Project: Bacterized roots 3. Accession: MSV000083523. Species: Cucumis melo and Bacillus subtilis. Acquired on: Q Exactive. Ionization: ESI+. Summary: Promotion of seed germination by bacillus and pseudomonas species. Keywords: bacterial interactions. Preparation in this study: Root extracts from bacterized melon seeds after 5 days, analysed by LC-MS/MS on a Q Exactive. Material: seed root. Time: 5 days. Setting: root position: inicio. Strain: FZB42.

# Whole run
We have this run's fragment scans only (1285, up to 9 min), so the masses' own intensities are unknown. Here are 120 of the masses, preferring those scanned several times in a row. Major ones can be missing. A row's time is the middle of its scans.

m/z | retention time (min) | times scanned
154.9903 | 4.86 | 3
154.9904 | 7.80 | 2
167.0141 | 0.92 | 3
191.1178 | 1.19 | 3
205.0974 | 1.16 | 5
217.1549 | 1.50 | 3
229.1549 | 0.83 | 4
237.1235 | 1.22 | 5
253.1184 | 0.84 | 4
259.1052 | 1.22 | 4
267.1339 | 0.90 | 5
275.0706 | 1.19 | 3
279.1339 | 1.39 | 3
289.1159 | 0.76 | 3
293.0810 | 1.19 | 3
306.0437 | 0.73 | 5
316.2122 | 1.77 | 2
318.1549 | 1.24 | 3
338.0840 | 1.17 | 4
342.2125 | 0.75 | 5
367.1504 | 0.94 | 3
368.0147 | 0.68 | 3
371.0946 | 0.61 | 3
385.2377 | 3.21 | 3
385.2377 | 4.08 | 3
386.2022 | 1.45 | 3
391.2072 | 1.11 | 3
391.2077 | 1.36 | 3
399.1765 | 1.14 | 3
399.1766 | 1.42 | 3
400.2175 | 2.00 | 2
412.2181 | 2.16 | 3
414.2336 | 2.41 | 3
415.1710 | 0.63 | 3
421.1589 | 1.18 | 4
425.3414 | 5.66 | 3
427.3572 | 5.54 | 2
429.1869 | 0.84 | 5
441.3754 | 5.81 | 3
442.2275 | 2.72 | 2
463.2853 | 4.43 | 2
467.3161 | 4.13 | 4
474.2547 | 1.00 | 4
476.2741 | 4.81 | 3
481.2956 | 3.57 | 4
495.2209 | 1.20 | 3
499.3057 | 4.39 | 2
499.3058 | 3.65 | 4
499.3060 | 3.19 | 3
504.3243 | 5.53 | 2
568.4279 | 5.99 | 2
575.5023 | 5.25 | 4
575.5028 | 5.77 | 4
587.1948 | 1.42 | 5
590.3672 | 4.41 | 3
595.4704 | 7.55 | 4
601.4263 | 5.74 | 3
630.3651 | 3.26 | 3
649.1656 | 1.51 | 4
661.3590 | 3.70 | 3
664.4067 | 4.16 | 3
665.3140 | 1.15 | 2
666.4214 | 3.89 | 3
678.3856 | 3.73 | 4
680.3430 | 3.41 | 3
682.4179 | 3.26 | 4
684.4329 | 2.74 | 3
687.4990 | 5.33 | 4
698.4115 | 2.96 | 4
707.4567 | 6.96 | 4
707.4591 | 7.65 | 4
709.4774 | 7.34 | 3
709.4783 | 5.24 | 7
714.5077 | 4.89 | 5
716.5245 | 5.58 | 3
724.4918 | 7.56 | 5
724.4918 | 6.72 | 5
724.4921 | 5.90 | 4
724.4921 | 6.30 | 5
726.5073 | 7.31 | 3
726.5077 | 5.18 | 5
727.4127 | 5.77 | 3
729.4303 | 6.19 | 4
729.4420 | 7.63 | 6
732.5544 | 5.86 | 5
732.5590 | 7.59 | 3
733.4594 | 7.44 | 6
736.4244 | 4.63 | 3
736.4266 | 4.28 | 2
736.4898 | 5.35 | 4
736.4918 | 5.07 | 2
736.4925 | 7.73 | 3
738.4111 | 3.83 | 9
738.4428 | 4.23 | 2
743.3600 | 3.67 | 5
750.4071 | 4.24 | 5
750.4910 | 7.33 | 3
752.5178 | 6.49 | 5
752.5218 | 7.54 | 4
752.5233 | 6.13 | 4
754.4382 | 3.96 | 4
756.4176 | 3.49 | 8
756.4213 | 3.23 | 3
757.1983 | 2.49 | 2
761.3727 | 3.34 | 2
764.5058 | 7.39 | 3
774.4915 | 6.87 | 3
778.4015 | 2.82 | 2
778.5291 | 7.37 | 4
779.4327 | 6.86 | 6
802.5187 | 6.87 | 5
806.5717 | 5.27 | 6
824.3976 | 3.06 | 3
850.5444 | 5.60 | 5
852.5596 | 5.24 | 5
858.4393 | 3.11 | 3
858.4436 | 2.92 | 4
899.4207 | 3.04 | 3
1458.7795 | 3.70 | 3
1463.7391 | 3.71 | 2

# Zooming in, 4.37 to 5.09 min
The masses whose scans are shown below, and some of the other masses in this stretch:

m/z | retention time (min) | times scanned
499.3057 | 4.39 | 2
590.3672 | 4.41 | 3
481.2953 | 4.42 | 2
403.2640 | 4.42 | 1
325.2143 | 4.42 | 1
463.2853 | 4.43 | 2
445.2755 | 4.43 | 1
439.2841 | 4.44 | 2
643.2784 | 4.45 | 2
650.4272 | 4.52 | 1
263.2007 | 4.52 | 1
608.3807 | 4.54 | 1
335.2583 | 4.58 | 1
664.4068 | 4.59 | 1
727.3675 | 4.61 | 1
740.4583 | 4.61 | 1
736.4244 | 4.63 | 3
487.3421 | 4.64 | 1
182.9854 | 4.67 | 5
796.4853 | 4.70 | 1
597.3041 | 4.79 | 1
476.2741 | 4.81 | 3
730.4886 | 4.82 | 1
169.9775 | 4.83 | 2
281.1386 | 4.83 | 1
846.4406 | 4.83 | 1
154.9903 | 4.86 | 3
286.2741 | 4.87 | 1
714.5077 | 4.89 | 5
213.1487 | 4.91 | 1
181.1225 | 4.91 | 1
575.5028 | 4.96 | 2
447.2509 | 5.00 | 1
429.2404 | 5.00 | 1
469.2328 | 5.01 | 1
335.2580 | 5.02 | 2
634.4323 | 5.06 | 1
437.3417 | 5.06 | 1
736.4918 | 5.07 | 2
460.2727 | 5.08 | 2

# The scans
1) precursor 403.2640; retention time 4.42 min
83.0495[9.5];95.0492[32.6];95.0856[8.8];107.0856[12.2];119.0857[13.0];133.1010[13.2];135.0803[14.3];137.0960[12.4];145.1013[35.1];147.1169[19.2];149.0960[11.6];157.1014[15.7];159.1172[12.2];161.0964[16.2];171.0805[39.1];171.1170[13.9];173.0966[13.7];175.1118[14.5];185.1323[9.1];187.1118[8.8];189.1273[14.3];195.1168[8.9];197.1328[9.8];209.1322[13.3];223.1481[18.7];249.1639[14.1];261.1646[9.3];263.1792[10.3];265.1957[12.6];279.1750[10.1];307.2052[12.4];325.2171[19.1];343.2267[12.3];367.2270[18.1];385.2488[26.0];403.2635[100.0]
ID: Ion formula probably C28H35O2+. Another ion of the same compound would help confirm this. Confidence 0.70.
Fragment ions: m/z 83.0495 C5H7O+; m/z 95.0492 C6H7O+; m/z 95.0856 C7H11+; m/z 107.0856 C8H11+; m/z 119.0857 C9H11+; m/z 133.1010 C10H13+; m/z 135.0803 C9H11O+; m/z 137.0960 C9H13O+; m/z 145.1013 C11H13+; m/z 147.1169 C11H15+; m/z 149.0960 C10H13O+; m/z 157.1014 C12H13+; m/z 159.1172 C12H15+; m/z 161.0964 C11H13O+; m/z 171.0805 C12H11O+; m/z 171.1170 C13H15+; m/z 173.0966 C12H13O+; m/z 175.1118 C12H15O+; m/z 185.1323 C14H17+; m/z 187.1118 C13H15O+; m/z 189.1273 C13H17O+; m/z 195.1168 C15H15+; m/z 197.1328 C15H17+; m/z 209.1322 C16H17+ loss of C12H18O2; m/z 223.1481 C17H19+ loss of C11H16O2; m/z 249.1639 C19H21+ loss of C9H14O2; m/z 261.1646 C20H21+ loss of C8H14O2; m/z 263.1792 C20H23+ loss of C8H12O2; m/z 265.1957 C20H25+ loss of C8H10O2; m/z 279.1750 C20H23O+ loss of C8H12O; m/z 307.2052 C22H27O+ loss of C6H8O; m/z 325.2171 C22H29O2+ loss of C6H6; m/z 403.2635 precursor

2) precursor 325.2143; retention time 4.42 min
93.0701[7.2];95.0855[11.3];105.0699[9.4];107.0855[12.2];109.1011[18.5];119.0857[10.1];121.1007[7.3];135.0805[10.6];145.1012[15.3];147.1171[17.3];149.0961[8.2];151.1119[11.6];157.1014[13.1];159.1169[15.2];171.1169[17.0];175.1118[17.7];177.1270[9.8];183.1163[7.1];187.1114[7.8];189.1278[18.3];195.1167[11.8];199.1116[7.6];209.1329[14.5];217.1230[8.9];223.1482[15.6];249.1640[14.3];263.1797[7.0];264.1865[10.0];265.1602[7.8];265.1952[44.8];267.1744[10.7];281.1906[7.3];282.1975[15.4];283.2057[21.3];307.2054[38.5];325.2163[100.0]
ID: By mass alone: 171.1169 C13H15+, 159.1169 C12H15+, 157.1014 C12H13+, 151.1119 C10H15O+, 149.0961 C10H13O+, 147.1171 C11H15+, 145.1012 C11H13+, 135.0805 C9H11O+, 121.1007 C9H13+, 119.0857 C9H11+, 109.1011 C8H13+, 107.0855 C8H11+, 105.0699 C8H9+, 95.0855 C7H11+, 93.0701 C7H9+. No confident formula. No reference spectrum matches.

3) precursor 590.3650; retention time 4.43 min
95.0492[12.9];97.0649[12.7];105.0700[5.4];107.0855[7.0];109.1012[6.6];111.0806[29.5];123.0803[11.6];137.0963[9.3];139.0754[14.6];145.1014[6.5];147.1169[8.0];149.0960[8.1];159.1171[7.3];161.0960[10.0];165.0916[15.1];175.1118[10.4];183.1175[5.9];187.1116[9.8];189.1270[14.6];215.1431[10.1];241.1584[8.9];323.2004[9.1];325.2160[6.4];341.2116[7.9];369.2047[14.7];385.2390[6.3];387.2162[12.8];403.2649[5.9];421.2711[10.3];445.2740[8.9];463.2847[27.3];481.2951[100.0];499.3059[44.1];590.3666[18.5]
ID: [M+NH4]+ of C33H48O8; best candidate, uncertain: CCC(=O)OC(C)(C)C=CC(=O)C(C)(O)C1C(O)CC2(C)C3CC=C4C(CC(O)C(=O)C4(C)C)C3(C)C(=O)CC12C. Confidence 0.62. Likely class: Steroids and steroid derivatives.
Fragment ions: m/z 95.0492 C6H7O+; m/z 97.0649 C6H9O+; m/z 105.0700 C8H9+; m/z 107.0855 C8H11+; m/z 109.1012 C8H13+; m/z 111.0806 C7H11O+; m/z 123.0803 C8H11O+; m/z 137.0963 C9H13O+; m/z 139.0754 C8H11O2+; m/z 145.1014 C11H13+; m/z 147.1169 C11H15+; m/z 149.0960 C10H13O+; m/z 159.1171 C12H15+; m/z 161.0960 C11H13O+; m/z 165.0916 C10H13O2+; m/z 175.1118 C12H15O+; m/z 183.1175 C14H15+; m/z 187.1116 C13H15O+; m/z 189.1270 C13H17O+; m/z 215.1431 C15H19O+; m/z 241.1584 C17H21O+; m/z 323.2004 C22H27O2+; m/z 325.2160 C22H29O2+; m/z 341.2116 C22H29O3+; m/z 369.2047 C23H29O4+; m/z 385.2390 C24H33O4+; m/z 387.2162 C23H31O5+; m/z 445.2740 C30H37O3+; m/z 463.2847 C30H39O4+; m/z 481.2951 C30H41O5+; m/z 499.3059 C30H43O6+ loss of C3H9NO2; m/z 590.3666 precursor
Structure candidates for C33H48O8 [M+NH4]+, most likely first: CCC(=O)OC(C)(C)C=CC(=O)C(C)(O)C1C(O)CC2(C)C3CC=C4C(CC(O)C(=O)C4(C)C)C3(C)C(=O)CC12C 0.62; not listed 0.38

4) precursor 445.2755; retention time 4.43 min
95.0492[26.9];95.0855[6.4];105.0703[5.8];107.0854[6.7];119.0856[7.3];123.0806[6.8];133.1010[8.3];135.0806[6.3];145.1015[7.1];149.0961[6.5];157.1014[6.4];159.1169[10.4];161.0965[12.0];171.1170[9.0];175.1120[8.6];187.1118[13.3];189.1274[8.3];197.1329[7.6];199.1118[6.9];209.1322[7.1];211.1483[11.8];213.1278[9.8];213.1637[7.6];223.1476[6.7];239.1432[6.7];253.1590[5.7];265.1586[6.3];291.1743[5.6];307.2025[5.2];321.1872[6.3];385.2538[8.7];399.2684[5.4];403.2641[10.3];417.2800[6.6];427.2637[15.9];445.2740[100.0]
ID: Ion formula probably C30H37O3+. Another ion of the same compound would help confirm this. Confidence 0.63.
Fragment ions: m/z 95.0492 C6H7O+; m/z 95.0855 C7H11+; m/z 105.0703 C8H9+; m/z 107.0854 C8H11+; m/z 119.0856 C9H11+; m/z 123.0806 C8H11O+; m/z 133.1010 C10H13+; m/z 135.0806 C9H11O+; m/z 145.1015 C11H13+; m/z 149.0961 C10H13O+; m/z 157.1014 C12H13+; m/z 159.1169 C12H15+; m/z 161.0965 C11H13O+; m/z 171.1170 C13H15+; m/z 175.1120 C12H15O+; m/z 187.1118 C13H15O+; m/z 189.1274 C13H17O+; m/z 197.1329 C15H17+; m/z 199.1118 C14H15O+; m/z 209.1322 C16H17+; m/z 211.1483 C16H19+; m/z 213.1278 C15H17O+; m/z 213.1637 C16H21+; m/z 223.1476 C17H19+; m/z 239.1432 C17H19O+; m/z 253.1590 C18H21O+ loss of C12H16O2; m/z 265.1586 C19H21O+ loss of C11H16O2; m/z 291.1743 C21H23O+ loss of C9H14O2; m/z 385.2538 C28H33O+ loss of C2H4O2; m/z 399.2684 C29H35O+ loss of CH2O2; m/z 403.2641 C28H35O2+ loss of C2H2O; m/z 417.2800 C29H37O2+ loss of CO; m/z 427.2637 C30H35O2+ loss of H2O; m/z 445.2740 precursor

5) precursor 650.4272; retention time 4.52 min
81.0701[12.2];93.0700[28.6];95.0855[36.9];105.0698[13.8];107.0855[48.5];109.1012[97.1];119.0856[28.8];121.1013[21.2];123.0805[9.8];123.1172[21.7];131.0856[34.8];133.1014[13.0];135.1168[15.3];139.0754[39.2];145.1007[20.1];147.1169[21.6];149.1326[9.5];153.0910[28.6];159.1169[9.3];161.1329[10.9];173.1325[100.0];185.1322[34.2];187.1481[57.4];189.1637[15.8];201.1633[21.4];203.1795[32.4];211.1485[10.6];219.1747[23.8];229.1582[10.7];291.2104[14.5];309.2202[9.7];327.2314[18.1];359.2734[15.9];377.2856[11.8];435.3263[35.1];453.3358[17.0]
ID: Likely formula C36H56O9 ([M+NH4]+, ion C36H60NO9+). Confidence 0.85. Likely class: Prenol lipids.
Fragment ions: m/z 81.0701 C6H9+; m/z 93.0700 C7H9+; m/z 95.0855 C7H11+; m/z 105.0698 C8H9+; m/z 107.0855 C8H11+; m/z 109.1012 C8H13+; m/z 119.0856 C9H11+; m/z 121.1013 C9H13+; m/z 123.0805 C8H11O+; m/z 123.1172 C9H15+; m/z 131.0856 C10H11+; m/z 133.1014 C10H13+; m/z 135.1168 C10H15+; m/z 139.0754 C8H11O2+; m/z 145.1007 C11H13+; m/z 147.1169 C11H15+; m/z 149.1326 C11H17+; m/z 153.0910 C9H13O2+; m/z 159.1169 C12H15+; m/z 161.1329 C12H17+; m/z 173.1325 C13H17+; m/z 185.1322 C14H17+; m/z 187.1481 C14H19+; m/z 189.1637 C14H21+; m/z 201.1633 C15H21+; m/z 203.1795 C15H23+; m/z 211.1485 C16H19+; m/z 219.1747 C15H23O+; m/z 229.1582 C16H21O+; m/z 291.2104 C22H27+; m/z 309.2202 C22H29O+; m/z 327.2314 C22H31O2+; m/z 453.3358 C30H45O3+ loss of C6H15NO6

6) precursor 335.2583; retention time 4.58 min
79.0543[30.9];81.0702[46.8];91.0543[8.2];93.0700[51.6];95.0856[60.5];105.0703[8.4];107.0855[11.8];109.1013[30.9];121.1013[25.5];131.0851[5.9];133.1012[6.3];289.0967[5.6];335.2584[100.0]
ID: Tentatively the lipid MG 18:3 (C21H36O4, [M+H-H2O]+). Confidence 0.66.
Fragment ions: m/z 79.0543 C6H7+; m/z 81.0702 C6H9+; m/z 91.0543 C7H7+; m/z 93.0700 C7H9+; m/z 95.0856 C7H11+; m/z 105.0703 C8H9+; m/z 107.0855 C8H11+; m/z 109.1013 C8H13+; m/z 121.1013 C9H13+; m/z 131.0851 C10H11+; m/z 133.1012 C10H13+; m/z 335.2584 precursor

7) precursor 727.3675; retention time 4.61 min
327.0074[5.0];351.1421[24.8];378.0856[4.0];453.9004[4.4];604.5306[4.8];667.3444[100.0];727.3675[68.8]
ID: Ion formula probably C38H56NaO12+. Confidence 0.89.
Fragment ions: m/z 351.1421 C16H24NaO7+; m/z 667.3444 C36H52NaO10+ loss of C2H4O2; m/z 727.3675 precursor
Structure candidates for C38H56O12 [M+Na]+, most likely first: CC(=O)OC1CC23CC24CCC(OC2OC(CO)C(O)C(O)C2O)C(C)(C)C4CC=C3C2(C)CC3(O)OC(C(=O)C4OC4(C)C)C(C)C3C12C 0.22; CC(=O)OC1CC23CC24CCC(OC2OC(C(O)CO)C(O)C2O)C(C)(C)C4CC=C3C2(C)C1(C)CC1C(C)C(C(=O)C3OC3(C)C)OC12O 0.06; not listed 0.72

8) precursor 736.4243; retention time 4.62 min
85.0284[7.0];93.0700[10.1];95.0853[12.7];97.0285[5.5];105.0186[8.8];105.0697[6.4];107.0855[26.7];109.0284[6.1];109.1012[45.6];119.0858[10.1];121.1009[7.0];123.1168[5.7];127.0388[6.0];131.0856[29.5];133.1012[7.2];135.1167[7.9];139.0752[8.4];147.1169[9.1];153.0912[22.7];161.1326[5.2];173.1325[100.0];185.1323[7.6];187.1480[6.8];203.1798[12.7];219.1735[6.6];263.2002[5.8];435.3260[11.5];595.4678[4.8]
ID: Ion formula probably C39H62NO12+. This scan alone may not settle the call. Confidence 0.58.
Fragment ions: m/z 85.0284 C4H5O2+; m/z 93.0700 C7H9+; m/z 95.0853 C7H11+; m/z 97.0285 C5H5O2+; m/z 105.0186 C3H5O4+; m/z 105.0697 C8H9+; m/z 107.0855 C8H11+; m/z 109.0284 C6H5O2+; m/z 109.1012 C8H13+; m/z 119.0858 C9H11+; m/z 121.1009 C9H13+; m/z 123.1168 C9H15+; m/z 127.0388 C6H7O3+; m/z 131.0856 C10H11+; m/z 133.1012 C10H13+; m/z 135.1167 C10H15+; m/z 139.0752 C8H11O2+; m/z 147.1169 C11H15+; m/z 153.0912 C9H13O2+; m/z 161.1326 C12H17+; m/z 173.1325 C13H17+; m/z 185.1323 C14H17+; m/z 187.1480 C14H19+; m/z 203.1798 C15H23+; m/z 219.1735 C15H23O+; m/z 263.2002 C17H27O2+; m/z 435.3260 C30H43O2+

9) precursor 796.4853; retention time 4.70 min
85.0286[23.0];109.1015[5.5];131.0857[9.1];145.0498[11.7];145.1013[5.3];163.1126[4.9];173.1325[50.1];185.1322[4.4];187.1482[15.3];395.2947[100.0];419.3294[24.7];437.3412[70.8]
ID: Likely formula C42H66O13 ([M+NH4]+, ion C42H70NO13+). Confidence 0.70.
Fragment ions: m/z 85.0286 C4H5O2+; m/z 109.1015 C8H13+; m/z 131.0857 C10H11+; m/z 145.0498 C6H9O4+; m/z 145.1013 C11H13+; m/z 163.1126 C11H15O+; m/z 173.1325 C13H17+; m/z 185.1322 C14H17+; m/z 187.1482 C14H19+; m/z 395.2947 C27H39O2+; m/z 419.3294 C30H43O+; m/z 437.3412 C30H45O2+

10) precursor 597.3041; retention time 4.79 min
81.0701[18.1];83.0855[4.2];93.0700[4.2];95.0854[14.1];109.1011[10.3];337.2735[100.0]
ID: Tentatively the lipid LPI 18:2 (C27H49O12P, [M+H]+). Confidence 0.66.
Fragment ions: m/z 81.0701 C6H9+; m/z 83.0855 C6H11+; m/z 93.0700 C7H9+; m/z 95.0854 C7H11+; m/z 109.1011 C8H13+; m/z 337.2735 C21H37O3+

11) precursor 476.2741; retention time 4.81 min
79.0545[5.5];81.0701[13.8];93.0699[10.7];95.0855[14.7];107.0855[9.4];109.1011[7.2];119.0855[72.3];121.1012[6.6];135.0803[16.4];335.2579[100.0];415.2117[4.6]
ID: By mass alone: 135.0803 C9H11O+, 121.1012 C9H13+, 119.0855 C9H11+, 109.1011 C8H13+, 107.0855 C8H11+, 95.0855 C7H11+, 93.0699 C7H9+, 81.0701 C6H9+, 79.0545 C6H7+. No confident formula. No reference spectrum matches.

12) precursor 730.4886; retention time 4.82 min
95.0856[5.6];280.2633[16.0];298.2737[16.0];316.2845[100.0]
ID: Tentative formulas, best first: C42H68NO9+, score 0.75. If right, neutral C42H67NO9, [M+H]+. Under C42H68NO9+: peaks explained: 316.2845 C18H38NO3+, 298.2737 C18H36NO2+, 280.2633 C18H34NO+, 95.0856 C7H11+. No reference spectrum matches.

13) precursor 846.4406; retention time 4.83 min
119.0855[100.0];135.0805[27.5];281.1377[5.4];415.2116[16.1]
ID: By mass alone: 135.0805 C9H11O+, 119.0855 C9H11+. No confident formula. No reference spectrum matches.

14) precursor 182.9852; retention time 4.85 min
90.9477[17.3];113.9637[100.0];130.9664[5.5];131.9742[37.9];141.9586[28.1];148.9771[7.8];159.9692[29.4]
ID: Likely inorganic or metal-containing ion. Confidence 0.80.

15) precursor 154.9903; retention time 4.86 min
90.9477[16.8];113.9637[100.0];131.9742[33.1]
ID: Likely inorganic or metal-containing ion. Confidence 0.80.

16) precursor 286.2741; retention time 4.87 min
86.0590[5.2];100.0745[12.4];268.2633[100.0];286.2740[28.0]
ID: Likely formula C17H35NO2 ([M+H]+, ion C17H36NO2+). Confidence 0.89.
Fragment ions: m/z 268.2633 C17H34NO+ loss of H2O; m/z 286.2740 precursor

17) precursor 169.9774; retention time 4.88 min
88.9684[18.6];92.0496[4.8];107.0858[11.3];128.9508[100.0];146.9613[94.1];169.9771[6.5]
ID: Likely inorganic or metal-containing ion. Confidence 0.80.

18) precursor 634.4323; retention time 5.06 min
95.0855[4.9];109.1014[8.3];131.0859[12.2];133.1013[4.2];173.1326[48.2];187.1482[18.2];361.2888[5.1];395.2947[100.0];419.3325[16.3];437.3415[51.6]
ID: Likely formula C36H56O8 ([M+NH4]+, ion C36H60NO8+). Confidence 0.72.
Fragment ions: m/z 95.0855 C7H11+; m/z 109.1014 C8H13+; m/z 131.0859 C10H11+; m/z 133.1013 C10H13+; m/z 173.1326 C13H17+; m/z 187.1482 C14H19+; m/z 395.2947 C27H39O2+; m/z 437.3415 C30H45O2+ loss of C6H15NO6

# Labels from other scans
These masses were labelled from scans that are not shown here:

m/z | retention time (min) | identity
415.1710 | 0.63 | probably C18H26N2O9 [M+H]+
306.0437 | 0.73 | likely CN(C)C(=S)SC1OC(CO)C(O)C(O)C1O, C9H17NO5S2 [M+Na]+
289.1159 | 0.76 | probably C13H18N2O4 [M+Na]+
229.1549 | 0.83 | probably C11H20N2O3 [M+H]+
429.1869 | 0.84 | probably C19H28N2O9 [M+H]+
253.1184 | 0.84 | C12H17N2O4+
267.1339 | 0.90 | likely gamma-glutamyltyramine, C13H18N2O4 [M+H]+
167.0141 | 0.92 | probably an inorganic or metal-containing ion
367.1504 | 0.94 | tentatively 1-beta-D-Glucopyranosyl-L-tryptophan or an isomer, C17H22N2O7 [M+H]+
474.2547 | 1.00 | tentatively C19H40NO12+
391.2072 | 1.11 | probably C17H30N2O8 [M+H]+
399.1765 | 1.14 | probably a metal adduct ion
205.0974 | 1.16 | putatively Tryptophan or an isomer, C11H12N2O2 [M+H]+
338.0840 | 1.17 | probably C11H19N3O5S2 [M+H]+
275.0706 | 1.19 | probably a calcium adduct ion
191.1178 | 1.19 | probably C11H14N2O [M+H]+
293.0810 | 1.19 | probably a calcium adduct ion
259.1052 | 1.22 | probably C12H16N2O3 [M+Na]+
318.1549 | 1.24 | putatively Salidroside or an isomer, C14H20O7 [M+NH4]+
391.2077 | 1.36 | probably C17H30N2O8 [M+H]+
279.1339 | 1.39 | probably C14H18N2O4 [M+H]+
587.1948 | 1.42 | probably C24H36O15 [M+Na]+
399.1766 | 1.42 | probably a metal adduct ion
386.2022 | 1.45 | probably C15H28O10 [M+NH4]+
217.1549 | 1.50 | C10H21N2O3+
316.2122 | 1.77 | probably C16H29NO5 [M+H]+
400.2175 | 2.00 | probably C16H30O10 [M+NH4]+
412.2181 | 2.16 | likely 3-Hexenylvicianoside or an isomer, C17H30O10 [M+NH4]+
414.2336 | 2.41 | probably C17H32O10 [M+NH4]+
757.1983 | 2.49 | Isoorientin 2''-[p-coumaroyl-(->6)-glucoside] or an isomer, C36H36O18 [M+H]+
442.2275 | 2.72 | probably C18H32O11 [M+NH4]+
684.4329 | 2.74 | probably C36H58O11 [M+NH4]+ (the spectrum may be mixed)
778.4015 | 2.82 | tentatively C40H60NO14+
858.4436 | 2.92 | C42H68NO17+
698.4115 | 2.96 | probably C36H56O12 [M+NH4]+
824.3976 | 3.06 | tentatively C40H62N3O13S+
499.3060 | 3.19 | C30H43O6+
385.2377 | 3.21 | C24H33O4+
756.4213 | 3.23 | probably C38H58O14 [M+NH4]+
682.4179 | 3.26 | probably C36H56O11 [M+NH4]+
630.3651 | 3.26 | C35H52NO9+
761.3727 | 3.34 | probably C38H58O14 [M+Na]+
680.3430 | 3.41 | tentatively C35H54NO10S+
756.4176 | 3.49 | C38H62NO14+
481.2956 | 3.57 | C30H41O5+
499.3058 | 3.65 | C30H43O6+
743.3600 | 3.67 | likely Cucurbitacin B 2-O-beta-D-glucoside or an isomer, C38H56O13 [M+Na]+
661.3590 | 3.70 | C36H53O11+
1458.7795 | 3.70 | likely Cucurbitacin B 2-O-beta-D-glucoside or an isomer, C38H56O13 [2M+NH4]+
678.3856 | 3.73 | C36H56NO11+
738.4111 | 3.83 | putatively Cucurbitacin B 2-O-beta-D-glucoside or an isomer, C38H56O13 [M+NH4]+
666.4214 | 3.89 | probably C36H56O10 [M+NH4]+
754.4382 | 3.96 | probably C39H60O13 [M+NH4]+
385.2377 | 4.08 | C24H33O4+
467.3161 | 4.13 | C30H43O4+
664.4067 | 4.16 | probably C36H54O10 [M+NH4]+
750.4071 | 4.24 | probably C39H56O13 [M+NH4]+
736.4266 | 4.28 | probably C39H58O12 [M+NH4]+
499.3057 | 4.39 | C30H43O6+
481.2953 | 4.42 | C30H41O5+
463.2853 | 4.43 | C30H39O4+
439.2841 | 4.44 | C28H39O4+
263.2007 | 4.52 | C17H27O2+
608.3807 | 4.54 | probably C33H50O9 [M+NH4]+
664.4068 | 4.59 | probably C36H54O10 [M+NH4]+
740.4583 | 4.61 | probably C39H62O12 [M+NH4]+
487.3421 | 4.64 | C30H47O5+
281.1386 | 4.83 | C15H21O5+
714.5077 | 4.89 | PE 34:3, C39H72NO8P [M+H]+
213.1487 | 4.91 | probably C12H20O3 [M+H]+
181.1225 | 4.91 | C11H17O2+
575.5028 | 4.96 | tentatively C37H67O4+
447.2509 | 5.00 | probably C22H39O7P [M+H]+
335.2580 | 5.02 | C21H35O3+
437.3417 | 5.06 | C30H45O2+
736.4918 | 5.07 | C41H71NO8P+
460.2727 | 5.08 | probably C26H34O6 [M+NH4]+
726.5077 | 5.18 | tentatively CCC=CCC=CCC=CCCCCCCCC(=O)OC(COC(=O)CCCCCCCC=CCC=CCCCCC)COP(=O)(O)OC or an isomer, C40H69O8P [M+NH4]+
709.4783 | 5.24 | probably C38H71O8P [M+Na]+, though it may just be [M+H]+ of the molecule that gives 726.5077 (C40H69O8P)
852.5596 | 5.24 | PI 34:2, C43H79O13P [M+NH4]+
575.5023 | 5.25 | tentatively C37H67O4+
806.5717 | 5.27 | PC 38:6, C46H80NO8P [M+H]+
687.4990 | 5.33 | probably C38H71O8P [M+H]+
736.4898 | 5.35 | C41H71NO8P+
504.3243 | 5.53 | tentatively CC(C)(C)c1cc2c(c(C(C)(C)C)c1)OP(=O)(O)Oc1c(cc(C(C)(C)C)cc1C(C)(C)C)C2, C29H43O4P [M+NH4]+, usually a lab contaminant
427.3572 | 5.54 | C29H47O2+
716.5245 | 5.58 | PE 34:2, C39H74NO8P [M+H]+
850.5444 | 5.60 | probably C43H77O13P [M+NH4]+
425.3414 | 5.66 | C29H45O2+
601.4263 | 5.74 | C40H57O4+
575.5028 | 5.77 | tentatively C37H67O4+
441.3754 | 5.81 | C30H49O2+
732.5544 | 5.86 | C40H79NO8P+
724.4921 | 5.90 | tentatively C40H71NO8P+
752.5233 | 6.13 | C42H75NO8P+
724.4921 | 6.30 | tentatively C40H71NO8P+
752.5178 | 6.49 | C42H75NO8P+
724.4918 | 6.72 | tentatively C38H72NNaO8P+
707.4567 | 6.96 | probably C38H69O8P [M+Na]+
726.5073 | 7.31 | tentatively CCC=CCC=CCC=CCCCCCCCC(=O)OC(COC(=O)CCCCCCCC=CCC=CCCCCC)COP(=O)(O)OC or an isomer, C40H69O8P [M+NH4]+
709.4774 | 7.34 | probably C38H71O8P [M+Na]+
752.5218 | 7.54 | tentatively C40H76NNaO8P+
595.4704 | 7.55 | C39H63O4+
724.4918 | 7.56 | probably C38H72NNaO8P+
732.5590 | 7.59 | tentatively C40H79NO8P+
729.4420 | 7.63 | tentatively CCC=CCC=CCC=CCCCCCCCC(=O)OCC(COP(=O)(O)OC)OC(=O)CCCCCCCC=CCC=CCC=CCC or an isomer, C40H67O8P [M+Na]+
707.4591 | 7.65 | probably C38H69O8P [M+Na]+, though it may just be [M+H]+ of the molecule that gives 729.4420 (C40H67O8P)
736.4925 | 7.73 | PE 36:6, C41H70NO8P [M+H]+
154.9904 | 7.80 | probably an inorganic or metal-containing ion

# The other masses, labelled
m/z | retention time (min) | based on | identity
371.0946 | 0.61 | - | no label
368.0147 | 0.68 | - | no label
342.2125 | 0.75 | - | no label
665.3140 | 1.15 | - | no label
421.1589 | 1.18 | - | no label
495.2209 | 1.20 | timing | probably [2M+Na]+ of the molecule that gives 259.1052 (C12H16N2O3)
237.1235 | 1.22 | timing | probably [M+H]+ of the molecule that gives 259.1052 (C12H16N2O3)
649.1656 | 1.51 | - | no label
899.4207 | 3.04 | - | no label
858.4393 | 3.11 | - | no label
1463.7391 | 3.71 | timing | probably [2M+Na]+ of the molecule that gives 1458.7795 (likely Cucurbitacin B 2-O-beta-D-glucoside or an isomer)
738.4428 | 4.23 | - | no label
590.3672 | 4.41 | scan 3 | tentatively CCC(=O)OC(C)(C)C=CC(=O)C(C)(O)C1C(O)CC2(C)C3CC=C4C(CC(O)C(=O)C4(C)C)C3(C)C(=O)CC12C, C33H48O8 [M+NH4]+
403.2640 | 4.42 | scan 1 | tentatively C28H35O2+
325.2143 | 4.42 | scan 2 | no label
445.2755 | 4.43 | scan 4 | tentatively C30H37O3+
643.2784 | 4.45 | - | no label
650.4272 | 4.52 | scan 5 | probably C36H56O9 [M+NH4]+
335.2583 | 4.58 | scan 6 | tentatively MG 18:3, C21H36O4 [M+H-H2O]+
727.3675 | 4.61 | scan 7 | tentatively C38H56NaO12+
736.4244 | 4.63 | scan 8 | tentatively C39H62NO12+
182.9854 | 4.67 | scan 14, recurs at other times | probably an inorganic or metal-containing ion (perhaps background, or a peak's tail)
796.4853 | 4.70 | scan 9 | probably C42H66O13 [M+NH4]+
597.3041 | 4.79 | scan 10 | tentatively LPI 18:2, C27H49O12P [M+H]+
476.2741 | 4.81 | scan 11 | no label
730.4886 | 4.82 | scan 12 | no label
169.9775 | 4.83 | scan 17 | probably an inorganic or metal-containing ion
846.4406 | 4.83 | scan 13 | no label
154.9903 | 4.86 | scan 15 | probably an inorganic or metal-containing ion
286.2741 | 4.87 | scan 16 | probably C17H35NO2 [M+H]+
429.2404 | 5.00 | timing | probably [M+H-H2O]+ of the molecule that gives 447.2509 (C22H39O7P)
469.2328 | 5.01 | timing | probably [M+Na]+ of the molecule that gives 447.2509 (C22H39O7P)
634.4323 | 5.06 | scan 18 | probably C36H56O8 [M+NH4]+
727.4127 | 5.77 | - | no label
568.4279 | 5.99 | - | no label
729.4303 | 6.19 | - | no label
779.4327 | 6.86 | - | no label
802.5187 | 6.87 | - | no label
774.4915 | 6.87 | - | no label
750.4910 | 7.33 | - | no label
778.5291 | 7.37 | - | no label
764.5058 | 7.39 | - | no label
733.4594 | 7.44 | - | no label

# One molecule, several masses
- At 1.22 min, 3 masses probably come from one molecule, C12H16N2O3: 259.1052 [M+Na]+, 237.1235 [M+H]+ and 495.2209 [2M+Na]+.
- At 3.70 min, 2 masses probably come from one molecule, likely Cucurbitacin B 2-O-beta-D-glucoside or an isomer (C38H56O13): 1458.7795 [2M+NH4]+ and 1463.7391 [2M+Na]+.
- At 5.00 min, 3 masses probably come from one molecule, C22H39O7P: 447.2509 [M+H]+, 469.2328 [M+Na]+ and 429.2404 [M+H-H2O]+.